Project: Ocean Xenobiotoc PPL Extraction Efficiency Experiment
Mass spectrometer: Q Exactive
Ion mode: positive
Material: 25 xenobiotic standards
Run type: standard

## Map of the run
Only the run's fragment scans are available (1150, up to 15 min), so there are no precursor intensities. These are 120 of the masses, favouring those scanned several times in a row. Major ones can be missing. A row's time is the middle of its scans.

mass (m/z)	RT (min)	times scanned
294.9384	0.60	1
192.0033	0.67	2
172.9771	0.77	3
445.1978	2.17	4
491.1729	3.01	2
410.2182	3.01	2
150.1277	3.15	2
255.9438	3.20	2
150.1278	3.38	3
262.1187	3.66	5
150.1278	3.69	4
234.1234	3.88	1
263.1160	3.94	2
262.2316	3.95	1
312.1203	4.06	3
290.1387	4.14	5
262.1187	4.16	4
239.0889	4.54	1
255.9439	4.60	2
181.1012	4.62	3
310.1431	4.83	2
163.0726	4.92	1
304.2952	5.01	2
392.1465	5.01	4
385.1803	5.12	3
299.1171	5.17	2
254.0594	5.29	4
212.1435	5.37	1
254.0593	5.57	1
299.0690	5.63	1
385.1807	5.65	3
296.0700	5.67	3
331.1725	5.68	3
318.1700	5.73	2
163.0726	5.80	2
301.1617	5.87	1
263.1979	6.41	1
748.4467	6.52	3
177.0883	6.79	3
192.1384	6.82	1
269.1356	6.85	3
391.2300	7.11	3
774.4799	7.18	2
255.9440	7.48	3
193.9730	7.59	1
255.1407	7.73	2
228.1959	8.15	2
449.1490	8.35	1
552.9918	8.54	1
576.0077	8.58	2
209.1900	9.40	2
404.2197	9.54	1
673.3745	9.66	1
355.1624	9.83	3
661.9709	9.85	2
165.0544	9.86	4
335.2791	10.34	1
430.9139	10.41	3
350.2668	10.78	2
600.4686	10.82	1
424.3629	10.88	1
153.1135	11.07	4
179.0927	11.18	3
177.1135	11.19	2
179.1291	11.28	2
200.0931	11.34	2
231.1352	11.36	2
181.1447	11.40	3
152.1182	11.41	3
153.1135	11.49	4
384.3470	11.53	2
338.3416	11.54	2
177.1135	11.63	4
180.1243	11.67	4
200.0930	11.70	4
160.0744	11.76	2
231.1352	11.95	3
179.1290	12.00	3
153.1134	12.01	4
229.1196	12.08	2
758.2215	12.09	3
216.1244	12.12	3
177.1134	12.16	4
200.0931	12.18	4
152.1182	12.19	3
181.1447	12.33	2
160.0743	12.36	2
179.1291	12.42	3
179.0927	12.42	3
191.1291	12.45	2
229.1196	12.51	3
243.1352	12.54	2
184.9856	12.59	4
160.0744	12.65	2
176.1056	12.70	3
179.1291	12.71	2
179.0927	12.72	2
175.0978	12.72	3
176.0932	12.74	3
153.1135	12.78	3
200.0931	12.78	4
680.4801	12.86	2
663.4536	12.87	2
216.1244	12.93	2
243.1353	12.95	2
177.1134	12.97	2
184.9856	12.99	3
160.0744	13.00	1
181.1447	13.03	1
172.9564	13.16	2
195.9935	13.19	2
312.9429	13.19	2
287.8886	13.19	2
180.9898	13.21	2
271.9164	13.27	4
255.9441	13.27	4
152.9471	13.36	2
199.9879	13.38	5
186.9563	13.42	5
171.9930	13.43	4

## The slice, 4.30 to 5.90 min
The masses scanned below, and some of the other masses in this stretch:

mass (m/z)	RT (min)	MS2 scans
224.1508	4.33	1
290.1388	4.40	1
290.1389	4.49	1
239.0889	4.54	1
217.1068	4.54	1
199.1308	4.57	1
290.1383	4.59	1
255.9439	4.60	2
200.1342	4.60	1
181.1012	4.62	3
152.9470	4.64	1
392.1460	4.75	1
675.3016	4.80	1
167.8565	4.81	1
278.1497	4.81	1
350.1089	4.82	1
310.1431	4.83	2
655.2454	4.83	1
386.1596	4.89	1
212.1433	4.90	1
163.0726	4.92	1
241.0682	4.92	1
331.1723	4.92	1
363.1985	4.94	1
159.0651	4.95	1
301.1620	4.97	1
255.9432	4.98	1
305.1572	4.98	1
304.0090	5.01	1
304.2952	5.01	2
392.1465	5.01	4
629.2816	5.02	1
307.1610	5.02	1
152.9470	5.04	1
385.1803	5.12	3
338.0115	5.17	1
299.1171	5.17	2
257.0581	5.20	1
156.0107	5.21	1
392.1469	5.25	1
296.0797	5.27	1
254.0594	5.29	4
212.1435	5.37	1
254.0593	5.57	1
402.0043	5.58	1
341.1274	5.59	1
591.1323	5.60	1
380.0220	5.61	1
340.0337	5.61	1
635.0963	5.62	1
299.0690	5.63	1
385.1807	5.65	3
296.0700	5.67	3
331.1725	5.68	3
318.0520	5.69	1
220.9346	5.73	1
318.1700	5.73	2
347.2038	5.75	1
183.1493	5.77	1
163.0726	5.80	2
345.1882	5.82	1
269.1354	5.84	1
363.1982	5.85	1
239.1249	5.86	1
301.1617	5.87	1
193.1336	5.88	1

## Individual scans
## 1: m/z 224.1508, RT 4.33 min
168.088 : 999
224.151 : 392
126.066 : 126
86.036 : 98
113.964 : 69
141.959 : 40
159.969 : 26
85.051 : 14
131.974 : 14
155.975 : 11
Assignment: C10H18N5O+; most likely C10H17N5O as [M+H]+. No structure assigned. Confidence 0.97. Likely class: Triazines.
Annotated peaks: m/z 126.066 C5H8N3O+ | m/z 168.088 C6H10N5O+ | m/z 224.151 precursor
Possible structures for C10H17N5O [M+H]+ (probability): CC(C)(C)Nc1nc(NC2CC2)nc(=O)[nH]1: 33% | C=CCOc1nc(N)nc(NC(C)(C)C)n1 (in silico): 10% | other: 57%

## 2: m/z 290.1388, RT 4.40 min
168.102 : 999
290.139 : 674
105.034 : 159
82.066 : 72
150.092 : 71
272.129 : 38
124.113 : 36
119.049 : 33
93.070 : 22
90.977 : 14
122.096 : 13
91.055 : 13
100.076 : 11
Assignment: [M+H]+ of Benzoylecgonine (C16H19NO4); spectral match. CN1C2CCC1C(C(=O)O)C(OC(=O)c1ccccc1)C2 A positional isomer or stereoisomer could give the same spectrum. (Benzene and substituted derivatives).
Annotated peaks: m/z 82.066 C5H8N+ | m/z 91.055 C7H7+ | m/z 93.070 C7H9+ | m/z 100.076 C5H10NO+ | m/z 105.034 C7H5O+ benzoyl | m/z 119.049 C8H7O+ | m/z 122.096 C8H12N+ | m/z 124.113 C8H14N+ | m/z 150.092 C9H12NO+ | m/z 168.102 C9H14NO2+ | m/z 272.129 C16H18NO3+ | m/z 290.139 precursor

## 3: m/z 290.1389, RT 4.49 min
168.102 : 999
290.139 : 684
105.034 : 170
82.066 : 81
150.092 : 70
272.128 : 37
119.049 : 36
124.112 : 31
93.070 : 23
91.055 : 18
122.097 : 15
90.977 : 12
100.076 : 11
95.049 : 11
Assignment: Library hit: Benzoylecgonine; C16H19NO4; [M+H]+; CN1C2CCC1C(C(=O)O)C(OC(=O)c1ccccc1)C2. Class: Benzene and substituted derivatives.
Annotated peaks: m/z 82.066 C5H8N+ | m/z 91.055 C7H7+ | m/z 93.070 C7H9+ | m/z 100.076 C5H10NO+ | m/z 105.034 C7H5O+ benzoyl | m/z 119.049 C8H7O+ | m/z 122.097 C8H12N+ | m/z 124.112 C8H14N+ | m/z 150.092 C9H12NO+ | m/z 168.102 C9H14NO2+ | m/z 272.128 C16H18NO3+ | m/z 290.139 precursor

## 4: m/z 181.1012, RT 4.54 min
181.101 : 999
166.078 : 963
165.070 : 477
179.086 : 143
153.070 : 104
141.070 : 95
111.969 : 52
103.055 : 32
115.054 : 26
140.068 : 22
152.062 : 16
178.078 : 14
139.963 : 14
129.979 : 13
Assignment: Composition C14H13+; not identified further. Confidence 1.00.
Annotated peaks: m/z 141.070 C11H9+ | m/z 153.070 C12H9+ | m/z 165.070 C13H9+ | m/z 166.078 C13H10+• | m/z 181.101 precursor

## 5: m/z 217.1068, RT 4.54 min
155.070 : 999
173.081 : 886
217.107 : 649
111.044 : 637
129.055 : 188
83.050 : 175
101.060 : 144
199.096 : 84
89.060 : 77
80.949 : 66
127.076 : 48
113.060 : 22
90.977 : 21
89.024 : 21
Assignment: Tentatively Lactone G (AA-DEG), O=C1CCCCC(=O)OCCOCCO1 (C10H16O5, [M+H]+). Confidence 0.62.
Annotated peaks: m/z 83.050 C5H7O+ | m/z 89.060 C4H9O2+ | m/z 101.060 C5H9O2+ | m/z 111.044 C6H7O2+ | m/z 127.076 C7H11O2+ | m/z 129.055 C6H9O3+ | m/z 155.070 C8H11O3+ | m/z 173.081 C8H13O4+ | m/z 199.096 C10H15O4+ | m/z 217.107 precursor
Possible structures for C10H16O5 [M+H]+ (probability): Lactone G (AA-DEG), O=C1CCCCC(=O)OCCOCCO1: 62% | other: 38%

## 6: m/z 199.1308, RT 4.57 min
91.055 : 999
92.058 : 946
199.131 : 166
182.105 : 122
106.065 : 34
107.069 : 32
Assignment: Neutral losses: NH3 to 182.105.

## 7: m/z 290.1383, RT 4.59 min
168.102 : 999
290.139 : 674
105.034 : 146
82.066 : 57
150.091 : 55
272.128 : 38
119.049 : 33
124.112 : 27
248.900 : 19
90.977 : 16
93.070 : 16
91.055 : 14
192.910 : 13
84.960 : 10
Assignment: Putatively Benzoylecgonine (C16H19NO4, [M+H]+): CN1C2CCC1C(C(=O)O)C(OC(=O)c1ccccc1)C2. Class: Benzene and substituted derivatives.
Annotated peaks: m/z 82.066 C5H8N+ | m/z 91.055 C7H7+ | m/z 93.070 C7H9+ | m/z 105.034 C7H5O+ benzoyl | m/z 119.049 C8H7O+ | m/z 124.112 C8H14N+ | m/z 150.091 C9H12NO+ | m/z 168.102 C9H14NO2+ | m/z 272.128 C16H18NO3+ | m/z 290.139 precursor

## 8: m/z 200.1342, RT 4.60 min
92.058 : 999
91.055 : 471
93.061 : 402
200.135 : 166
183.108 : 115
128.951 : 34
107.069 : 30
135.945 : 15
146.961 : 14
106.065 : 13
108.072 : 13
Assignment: Neutral losses: NH3 to 183.108.

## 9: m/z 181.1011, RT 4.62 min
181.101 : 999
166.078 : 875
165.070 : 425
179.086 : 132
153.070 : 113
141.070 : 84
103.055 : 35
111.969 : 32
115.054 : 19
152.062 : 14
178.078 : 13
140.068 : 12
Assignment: Composition C14H13+; not identified further. Confidence 1.00.
Annotated peaks: m/z 141.070 C11H9+ | m/z 153.070 C12H9+ | m/z 165.070 C13H9+ | m/z 166.078 C13H10+• | m/z 181.101 precursor

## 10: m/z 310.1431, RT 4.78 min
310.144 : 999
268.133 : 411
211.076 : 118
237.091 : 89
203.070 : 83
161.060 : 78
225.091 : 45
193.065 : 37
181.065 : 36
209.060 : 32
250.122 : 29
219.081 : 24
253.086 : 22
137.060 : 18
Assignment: Composition C19H20NO3+; not identified further. Confidence 0.99. Likely class: Morphinans.
Annotated peaks: m/z 137.060 C8H9O2+ | m/z 161.060 C10H9O2+ | m/z 181.065 C13H9O+ | m/z 193.065 C14H9O+ | m/z 203.070 C12H11O3+ | m/z 209.060 C14H9O2+ | m/z 211.076 C14H11O2+ | m/z 219.081 C16H11O+ | m/z 225.091 C15H13O2+ | m/z 237.091 C16H13O2+ | m/z 253.086 C16H13O3+ | m/z 268.133 C17H18NO2+ | m/z 310.144 precursor
Possible structures for C19H21NO4 [M+H-H2O]+ (probability): 3-Monoacetylmorphine, CC(=O)Oc1ccc2c3c1OC1C(O)C=CC4C(C2)N(C)CCC341: 44% | other: 56%

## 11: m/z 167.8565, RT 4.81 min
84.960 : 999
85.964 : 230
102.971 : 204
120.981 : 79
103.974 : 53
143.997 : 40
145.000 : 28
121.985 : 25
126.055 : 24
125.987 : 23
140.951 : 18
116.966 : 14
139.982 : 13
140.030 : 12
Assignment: Reads as inorganic or metal-containing ion. Confidence 0.80.

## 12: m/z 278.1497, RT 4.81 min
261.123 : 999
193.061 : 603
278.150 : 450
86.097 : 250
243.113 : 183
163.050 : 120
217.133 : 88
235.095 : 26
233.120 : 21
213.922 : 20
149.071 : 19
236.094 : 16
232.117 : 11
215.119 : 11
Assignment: Composition C14H20N3O3+; not identified further. Confidence 0.98.
Annotated peaks: m/z 86.097 C5H12N+ | m/z 163.050 C8H7N2O2+ | m/z 193.061 C9H9N2O3+ | m/z 217.133 C13H17N2O+ | m/z 243.113 C14H15N2O2+ | m/z 261.123 C14H17N2O3+ | m/z 278.150 precursor

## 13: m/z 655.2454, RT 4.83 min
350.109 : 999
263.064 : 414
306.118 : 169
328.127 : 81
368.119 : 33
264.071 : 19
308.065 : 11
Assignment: Formula candidates: C28H39N4O14+, score 0.10.

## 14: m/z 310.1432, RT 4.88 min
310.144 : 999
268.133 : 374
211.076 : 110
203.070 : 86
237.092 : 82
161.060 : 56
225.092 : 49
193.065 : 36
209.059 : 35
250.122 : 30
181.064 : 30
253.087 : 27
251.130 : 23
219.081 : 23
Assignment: Composition C19H20NO3+; not identified further. Confidence 0.99. Likely class: Morphinans.
Annotated peaks: m/z 161.060 C10H9O2+ | m/z 193.065 C14H9O+ | m/z 203.070 C12H11O3+ | m/z 211.076 C14H11O2+ | m/z 219.081 C16H11O+ | m/z 225.092 C15H13O2+ | m/z 237.092 C16H13O2+ | m/z 253.087 C16H13O3+ | m/z 268.133 C17H18NO2+ | m/z 310.144 precursor
Possible structures for C19H21NO4 [M+H-H2O]+ (probability): 3-Monoacetylmorphine, CC(=O)Oc1ccc2c3c1OC1C(O)C=CC4C(C2)N(C)CCC341: 44% | other: 56%

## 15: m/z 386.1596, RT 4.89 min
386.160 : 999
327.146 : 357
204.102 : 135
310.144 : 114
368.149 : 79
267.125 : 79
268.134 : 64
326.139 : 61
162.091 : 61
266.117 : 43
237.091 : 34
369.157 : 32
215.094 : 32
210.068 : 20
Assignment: C21H24NO6+; most likely C21H23NO6 as [M+H]+. No structure assigned. Confidence 0.86. Likely class: Morphinans.
Annotated peaks: m/z 162.091 C10H12NO+ | m/z 204.102 C12H14NO2+ | m/z 237.091 C16H13O2+ | m/z 266.117 C17H16NO2+ | m/z 267.125 C17H17NO2+• | m/z 268.134 C17H18NO2+ | m/z 310.144 C19H20NO3+ | m/z 326.139 C19H20NO4+ | m/z 327.146 C19H21NO4+• | m/z 368.149 C21H22NO5+ | m/z 386.160 precursor

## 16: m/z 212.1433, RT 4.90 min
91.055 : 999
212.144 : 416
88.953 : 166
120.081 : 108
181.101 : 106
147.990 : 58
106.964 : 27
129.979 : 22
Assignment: Tentatively benethamine, c1ccc(CCNCc2ccccc2)cc1 or a related isomer (C15H17N, [M+H]+). Confidence 0.65. Likely class: Benzene and substituted derivatives.
Annotated peaks: m/z 91.055 C7H7+ | m/z 120.081 C8H10N+ | m/z 181.101 C14H13+ | m/z 212.144 precursor
Possible structures for C15H17N [M+H]+ (probability): benethamine, c1ccc(CCNCc2ccccc2)cc1: 42% | other: 58%

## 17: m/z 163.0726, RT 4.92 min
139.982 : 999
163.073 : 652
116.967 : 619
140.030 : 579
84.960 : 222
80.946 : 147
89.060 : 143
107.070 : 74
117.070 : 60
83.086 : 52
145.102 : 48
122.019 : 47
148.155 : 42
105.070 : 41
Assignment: Low-mass fragments fit 107.070 C4H11O3+, 89.060 C4H9O2+, 83.086 C6H11+.

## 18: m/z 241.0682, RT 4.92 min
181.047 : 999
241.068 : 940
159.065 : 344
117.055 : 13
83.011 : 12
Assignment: C9H14O6, seen as [M+Na]+; assigned to triacetin, CC(=O)OCC(COC(C)=O)OC(C)=O. Confidence 0.91. Likely class: Glycerolipids.
Annotated peaks: m/z 159.065 C7H11O4+ | m/z 181.047 C7H10NaO4+ | m/z 241.068 precursor
Possible structures for C9H14O6 [M+Na]+ (probability): triacetin, CC(=O)OCC(COC(C)=O)OC(C)=O: 91% | other: 9%

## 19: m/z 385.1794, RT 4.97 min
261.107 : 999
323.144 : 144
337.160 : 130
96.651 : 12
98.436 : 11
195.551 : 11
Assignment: Tentative composition C13H26N6NaO6+. Confidence 0.67.
Annotated peaks: m/z 261.107 C8H18N2NaO6+ | m/z 323.144 C11H20N6NaO4+ | m/z 337.160 C12H22N6NaO4+
Possible structures for C13H26N6O6 [M+Na]+ (probability): COCN(COC)c1nc(N(CO)CO)nc(N(COC)COC)n1: 32% | COCN(CO)c1nc(N(CO)COC)nc(N(COC)COC)n1: 12% | other: 56%

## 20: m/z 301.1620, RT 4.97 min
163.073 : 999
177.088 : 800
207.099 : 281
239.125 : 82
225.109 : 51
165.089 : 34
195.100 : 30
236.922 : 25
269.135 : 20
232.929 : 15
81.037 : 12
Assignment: C11H21N6O4+; most likely C11H20N6O4 as [M+H]+. No structure assigned. Confidence 0.92.
Annotated peaks: m/z 177.088 C6H13N2O4+ | m/z 207.099 C8H11N6O+ | m/z 225.109 C8H13N6O2+ | m/z 239.125 C9H15N6O2+
Possible structures (probability): COCNc1nc(N(CO)COC)nc(N(CO)COC)n1 as [M+H-H2O]+: 18% | COCNc1nc(NC(C)=O)nc(N(COC)COC)n1 as [M+H]+: 7% | COCN(CO)c1nc(NCO)nc(N(COC)COC)n1 as [M+H-H2O]+: 6% | COCNc1nc(N(C)COC)nc(N(C=O)COC)n1 as [M+H]+: 4% | other: 65%

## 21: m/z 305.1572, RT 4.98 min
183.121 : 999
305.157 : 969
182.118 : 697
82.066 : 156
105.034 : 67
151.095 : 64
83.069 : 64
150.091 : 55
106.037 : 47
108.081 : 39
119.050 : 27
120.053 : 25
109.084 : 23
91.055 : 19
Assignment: Tentative composition C17H22NO4+. What was isolated is the M+1 isotope of that ion.

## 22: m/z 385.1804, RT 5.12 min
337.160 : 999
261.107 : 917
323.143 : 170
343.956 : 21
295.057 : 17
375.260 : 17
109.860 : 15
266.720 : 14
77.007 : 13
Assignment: Tentative composition C13H26N6NaO6+. Confidence 0.67.
Annotated peaks: m/z 261.107 C8H18N2NaO6+ | m/z 323.143 C11H20N6NaO4+ | m/z 337.160 C12H22N6NaO4+
Possible structures for C13H26N6O6 [M+Na]+ (probability): COCN(COC)c1nc(N(CO)CO)nc(N(COC)COC)n1: 32% | COCN(CO)c1nc(N(CO)COC)nc(N(COC)COC)n1: 12% | other: 56%

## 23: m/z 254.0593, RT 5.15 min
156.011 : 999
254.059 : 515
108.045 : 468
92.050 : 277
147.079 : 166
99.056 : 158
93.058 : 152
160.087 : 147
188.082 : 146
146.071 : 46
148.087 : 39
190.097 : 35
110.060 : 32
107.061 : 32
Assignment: Composition C10H12N3O3S+; not identified further. Confidence 1.00. Likely class: Benzene and substituted derivatives.
Annotated peaks: m/z 92.050 C6H6N+ | m/z 93.058 C6H7N+• | m/z 99.056 C4H7N2O+ | m/z 108.045 C6H6NO+ | m/z 146.071 C8H8N3+ | m/z 147.079 C8H9N3+• | m/z 156.011 C6H6NO2S+ | m/z 160.087 C9H10N3+ | m/z 188.082 C10H10N3O+ | m/z 254.059 precursor

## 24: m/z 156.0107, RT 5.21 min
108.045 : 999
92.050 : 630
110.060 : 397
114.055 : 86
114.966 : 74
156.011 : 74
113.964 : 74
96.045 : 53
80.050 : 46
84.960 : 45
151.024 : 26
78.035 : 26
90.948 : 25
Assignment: Composition C6H6NO2S+; not identified further. May be an in-source fragment. Confidence 0.91.
Annotated peaks: m/z 80.050 C5H6N+ | m/z 92.050 C6H6N+ | m/z 96.045 C5H6NO+ | m/z 108.045 C6H6NO+ | m/z 113.964 C3NO2S+ | m/z 156.011 precursor

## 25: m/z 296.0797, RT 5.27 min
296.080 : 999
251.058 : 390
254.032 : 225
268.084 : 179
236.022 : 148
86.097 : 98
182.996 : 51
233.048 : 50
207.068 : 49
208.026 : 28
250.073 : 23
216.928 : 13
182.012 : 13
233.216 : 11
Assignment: C13H15ClN3O3+; most likely C13H14ClN3O3 as [M+H]+. No structure assigned. Confidence 0.94. Likely class: Carboxylic acids and derivatives.
Annotated peaks: m/z 86.097 C5H12N+ | m/z 182.996 C7H4ClN2O2+ | m/z 207.068 C11H12ClN2+ | m/z 233.048 C12H10ClN2O+ | m/z 236.022 C10H7ClN3O2+ | m/z 251.058 C12H12ClN2O2+ | m/z 254.032 C10H9ClN3O3+ | m/z 268.084 C12H15ClN3O2+ | m/z 296.080 precursor
Possible structures for C13H14ClN3O3 [M+H]+ (probability): CC(C)C1(C)N=C(c2nccc(Cl)c2C(=O)O)NC1=O: 6% | CC(C)C1(C)N=C(c2nc(Cl)ccc2C(=O)O)NC1=O: 4% | other: 90%

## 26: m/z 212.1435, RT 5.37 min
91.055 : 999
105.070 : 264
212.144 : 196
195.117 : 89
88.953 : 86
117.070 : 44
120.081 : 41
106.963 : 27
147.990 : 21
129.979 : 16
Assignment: Composition C15H18N+; not identified further. Confidence 1.00. Likely class: Benzene and substituted derivatives.
Annotated peaks: m/z 91.055 C7H7+ | m/z 105.070 C8H9+ | m/z 117.070 C9H9+ | m/z 120.081 C8H10N+ | m/z 195.117 C15H15+ | m/z 212.144 precursor

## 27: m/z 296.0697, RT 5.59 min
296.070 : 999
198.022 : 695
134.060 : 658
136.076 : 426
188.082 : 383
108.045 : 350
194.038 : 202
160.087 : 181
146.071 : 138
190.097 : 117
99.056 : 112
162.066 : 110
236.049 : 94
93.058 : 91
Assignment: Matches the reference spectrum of Acetyl-sulfamethoxazole. Formula C12H13N3O4S, ion [M+H]+, structure CC(=O)Nc1ccc(S(=O)(=O)Nc2cc(C)on2)cc1. Regioisomers cannot be ruled out by MS2. Class: Benzene and substituted derivatives.
Annotated peaks: m/z 93.058 C6H7N+• | m/z 99.056 C4H7N2O+ | m/z 108.045 C6H6NO+ | m/z 134.060 C8H8NO+ | m/z 136.076 C8H10NO+ | m/z 146.071 C8H8N3+ | m/z 160.087 C9H10N3+ | m/z 162.066 C8H8N3O+ | m/z 188.082 C10H10N3O+ | m/z 190.097 C10H12N3O+ | m/z 194.038 C8H8N3OS+ | m/z 198.022 C8H8NO3S+ | m/z 236.049 C10H10N3O2S+ | m/z 296.070 precursor

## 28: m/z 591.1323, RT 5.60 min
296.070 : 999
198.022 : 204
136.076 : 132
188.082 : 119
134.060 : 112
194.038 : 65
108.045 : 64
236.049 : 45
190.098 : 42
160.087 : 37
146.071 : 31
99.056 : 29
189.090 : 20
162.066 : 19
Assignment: Comes out with scan 27, and the two masses fit one molecule, C12H13N3O4S, as [M+H]+ there and [2M+H]+ here. Likely Acetyl-sulfamethoxazole, CC(=O)Nc1ccc(S(=O)(=O)Nc2cc(C)on2)cc1 (C12H13N3O4S, [2M+H]+). This ion alone may not settle the call. Confidence 0.80.
Annotated peaks: m/z 108.045 C6H6NO+ | m/z 134.060 C8H8NO+ | m/z 136.076 C8H10NO+ | m/z 188.082 C10H10N3O+ | m/z 190.098 C10H12N3O+ | m/z 194.038 C8H8N3OS+ | m/z 198.022 C8H8NO3S+ | m/z 236.049 C10H10N3O2S+

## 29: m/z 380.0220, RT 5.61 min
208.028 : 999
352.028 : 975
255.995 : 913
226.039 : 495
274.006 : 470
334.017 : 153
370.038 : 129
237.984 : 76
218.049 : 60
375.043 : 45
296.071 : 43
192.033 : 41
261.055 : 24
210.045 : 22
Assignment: Neutral losses: CO to 352.028, CH2O2 to 334.017.

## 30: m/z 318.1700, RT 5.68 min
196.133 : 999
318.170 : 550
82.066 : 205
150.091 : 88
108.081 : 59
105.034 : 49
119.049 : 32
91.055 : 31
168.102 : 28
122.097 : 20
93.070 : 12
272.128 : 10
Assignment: [M+H]+ of cocaethylene (C18H23NO4); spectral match. c1cccc(C(=O)OC2CC3CCC(C2C(=O)OCC)N3C)c1 A positional isomer or stereoisomer could give the same spectrum. Class: Benzene and substituted derivatives.
Annotated peaks: m/z 82.066 C5H8N+ | m/z 91.055 C7H7+ | m/z 105.034 C7H5O+ benzoyl | m/z 108.081 C7H10N+ | m/z 119.049 C8H7O+ | m/z 122.097 C8H12N+ | m/z 150.091 C9H12NO+ | m/z 168.102 C9H14NO2+ | m/z 196.133 C11H18NO2+ | m/z 318.170 precursor

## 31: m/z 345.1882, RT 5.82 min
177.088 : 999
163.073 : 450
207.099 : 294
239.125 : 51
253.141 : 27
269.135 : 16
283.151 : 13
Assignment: Composition C13H25N6O5+; not identified further. This ion alone may not settle the call. Confidence 0.92.
Annotated peaks: m/z 207.099 C7H15N2O5+ | m/z 239.125 C9H15N6O2+

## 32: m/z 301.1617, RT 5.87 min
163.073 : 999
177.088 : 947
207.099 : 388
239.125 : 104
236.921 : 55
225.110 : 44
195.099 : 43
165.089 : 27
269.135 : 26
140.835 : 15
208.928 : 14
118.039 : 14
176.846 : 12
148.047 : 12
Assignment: C11H21N6O4+; most likely C11H20N6O4 as [M+H]+. No structure assigned. Confidence 0.91.
Annotated peaks: m/z 177.088 C6H13N2O4+ | m/z 195.099 C7H11N6O+ | m/z 207.099 C8H11N6O+ | m/z 225.110 C8H13N6O2+ | m/z 239.125 C9H15N6O2+
Possible structures (probability): COCNc1nc(N(CO)COC)nc(N(CO)COC)n1 as [M+H-H2O]+: 18% | COCNc1nc(NC(C)=O)nc(N(COC)COC)n1 as [M+H]+: 7% | COCN(CO)c1nc(NCO)nc(N(COC)COC)n1 as [M+H-H2O]+: 6% | COCNc1nc(N(C)COC)nc(N(C=O)COC)n1 as [M+H]+: 4% | other: 65%

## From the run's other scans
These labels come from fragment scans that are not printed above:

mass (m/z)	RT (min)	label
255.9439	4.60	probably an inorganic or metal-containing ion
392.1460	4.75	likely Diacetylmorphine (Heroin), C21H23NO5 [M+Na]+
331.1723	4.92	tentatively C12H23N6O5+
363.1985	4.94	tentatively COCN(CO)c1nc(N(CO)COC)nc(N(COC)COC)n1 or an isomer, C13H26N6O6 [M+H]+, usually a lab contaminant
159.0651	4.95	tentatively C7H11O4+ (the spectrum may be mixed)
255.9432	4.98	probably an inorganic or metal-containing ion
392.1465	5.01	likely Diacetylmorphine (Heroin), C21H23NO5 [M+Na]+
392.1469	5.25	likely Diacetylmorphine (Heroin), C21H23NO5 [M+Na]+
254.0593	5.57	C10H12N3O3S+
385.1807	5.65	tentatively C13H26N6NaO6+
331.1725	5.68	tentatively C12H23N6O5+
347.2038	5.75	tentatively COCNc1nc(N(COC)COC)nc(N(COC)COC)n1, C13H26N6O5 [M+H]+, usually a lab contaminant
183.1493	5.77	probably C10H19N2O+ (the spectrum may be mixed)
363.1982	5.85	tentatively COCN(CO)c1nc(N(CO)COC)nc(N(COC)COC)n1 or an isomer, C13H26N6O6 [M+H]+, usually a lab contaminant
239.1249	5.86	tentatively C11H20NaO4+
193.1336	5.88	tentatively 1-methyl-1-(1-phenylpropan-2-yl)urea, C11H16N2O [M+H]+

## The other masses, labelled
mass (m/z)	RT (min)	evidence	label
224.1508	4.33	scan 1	probably C10H17N5O [M+H]+
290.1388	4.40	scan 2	putatively Benzoylecgonine, C16H19NO4 [M+H]+
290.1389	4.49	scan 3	putatively Benzoylecgonine, C16H19NO4 [M+H]+
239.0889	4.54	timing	probably [M+Na]+ of the molecule that gives 217.1068 (tentatively Lactone G (AA-DEG)), usually a lab contaminant
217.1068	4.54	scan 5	tentatively Lactone G (AA-DEG), C10H16O5 [M+H]+, usually a lab contaminant
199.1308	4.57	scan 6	unlabelled
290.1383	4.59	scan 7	putatively Benzoylecgonine, C16H19NO4 [M+H]+
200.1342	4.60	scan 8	unlabelled
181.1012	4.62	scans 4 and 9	C14H13+
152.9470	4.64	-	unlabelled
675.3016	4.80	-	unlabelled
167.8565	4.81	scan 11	probably an inorganic or metal-containing ion
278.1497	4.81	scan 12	C14H20N3O3+
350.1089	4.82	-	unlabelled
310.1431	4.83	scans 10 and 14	C19H20NO3+
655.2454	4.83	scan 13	unlabelled
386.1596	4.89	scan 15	probably C21H23NO6 [M+H]+
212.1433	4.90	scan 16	tentatively benethamine or an isomer, C15H17N [M+H]+
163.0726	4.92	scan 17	unlabelled
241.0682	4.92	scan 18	triacetin, C9H14O6 [M+Na]+
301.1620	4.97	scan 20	probably C11H20N6O4 [M+H]+
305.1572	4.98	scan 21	perhaps an isotope peak of C17H22NO4+
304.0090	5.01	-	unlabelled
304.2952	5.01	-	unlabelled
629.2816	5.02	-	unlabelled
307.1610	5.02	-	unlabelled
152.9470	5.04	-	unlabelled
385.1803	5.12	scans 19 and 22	tentatively C13H26N6NaO6+
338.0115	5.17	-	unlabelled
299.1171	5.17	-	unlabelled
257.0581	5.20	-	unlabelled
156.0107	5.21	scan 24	C6H6NO2S+
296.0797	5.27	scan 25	probably C13H14ClN3O3 [M+H]+
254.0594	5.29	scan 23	C10H12N3O3S+
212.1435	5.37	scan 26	C15H18N+
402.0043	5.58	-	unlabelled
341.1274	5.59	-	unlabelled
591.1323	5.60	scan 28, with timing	probably [2M+H]+ of the molecule that gives 296.0700 (putatively Acetyl-sulfamethoxazole)
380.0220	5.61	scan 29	unlabelled
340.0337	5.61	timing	probably [M+2Na-H]+ of the molecule that gives 296.0700 (putatively Acetyl-sulfamethoxazole)
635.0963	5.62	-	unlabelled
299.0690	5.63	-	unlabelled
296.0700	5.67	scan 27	putatively Acetyl-sulfamethoxazole, C12H13N3O4S [M+H]+
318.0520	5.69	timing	probably [M+Na]+ of the molecule that gives 296.0700 (putatively Acetyl-sulfamethoxazole)
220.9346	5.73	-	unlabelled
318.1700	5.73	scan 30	putatively cocaethylene, C18H23NO4 [M+H]+
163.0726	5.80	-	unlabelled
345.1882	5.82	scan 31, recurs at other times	probably C13H25N6O5+ (perhaps background, or a peak's tail)
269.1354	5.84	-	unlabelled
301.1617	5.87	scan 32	probably C11H20N6O4 [M+H]+

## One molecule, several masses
- At 4.54 min, 2 masses probably come from one molecule, tentatively Lactone G (AA-DEG) (C10H16O5), usually a lab contaminant: 217.1068 [M+H]+ and 239.0889 [M+Na]+.
- At 5.67 min, 4 masses probably come from one molecule, putatively Acetyl-sulfamethoxazole (C12H13N3O4S): 296.0700 [M+H]+, 318.0520 [M+Na]+, 340.0337 [M+2Na-H]+ and 591.1323 [2M+H]+.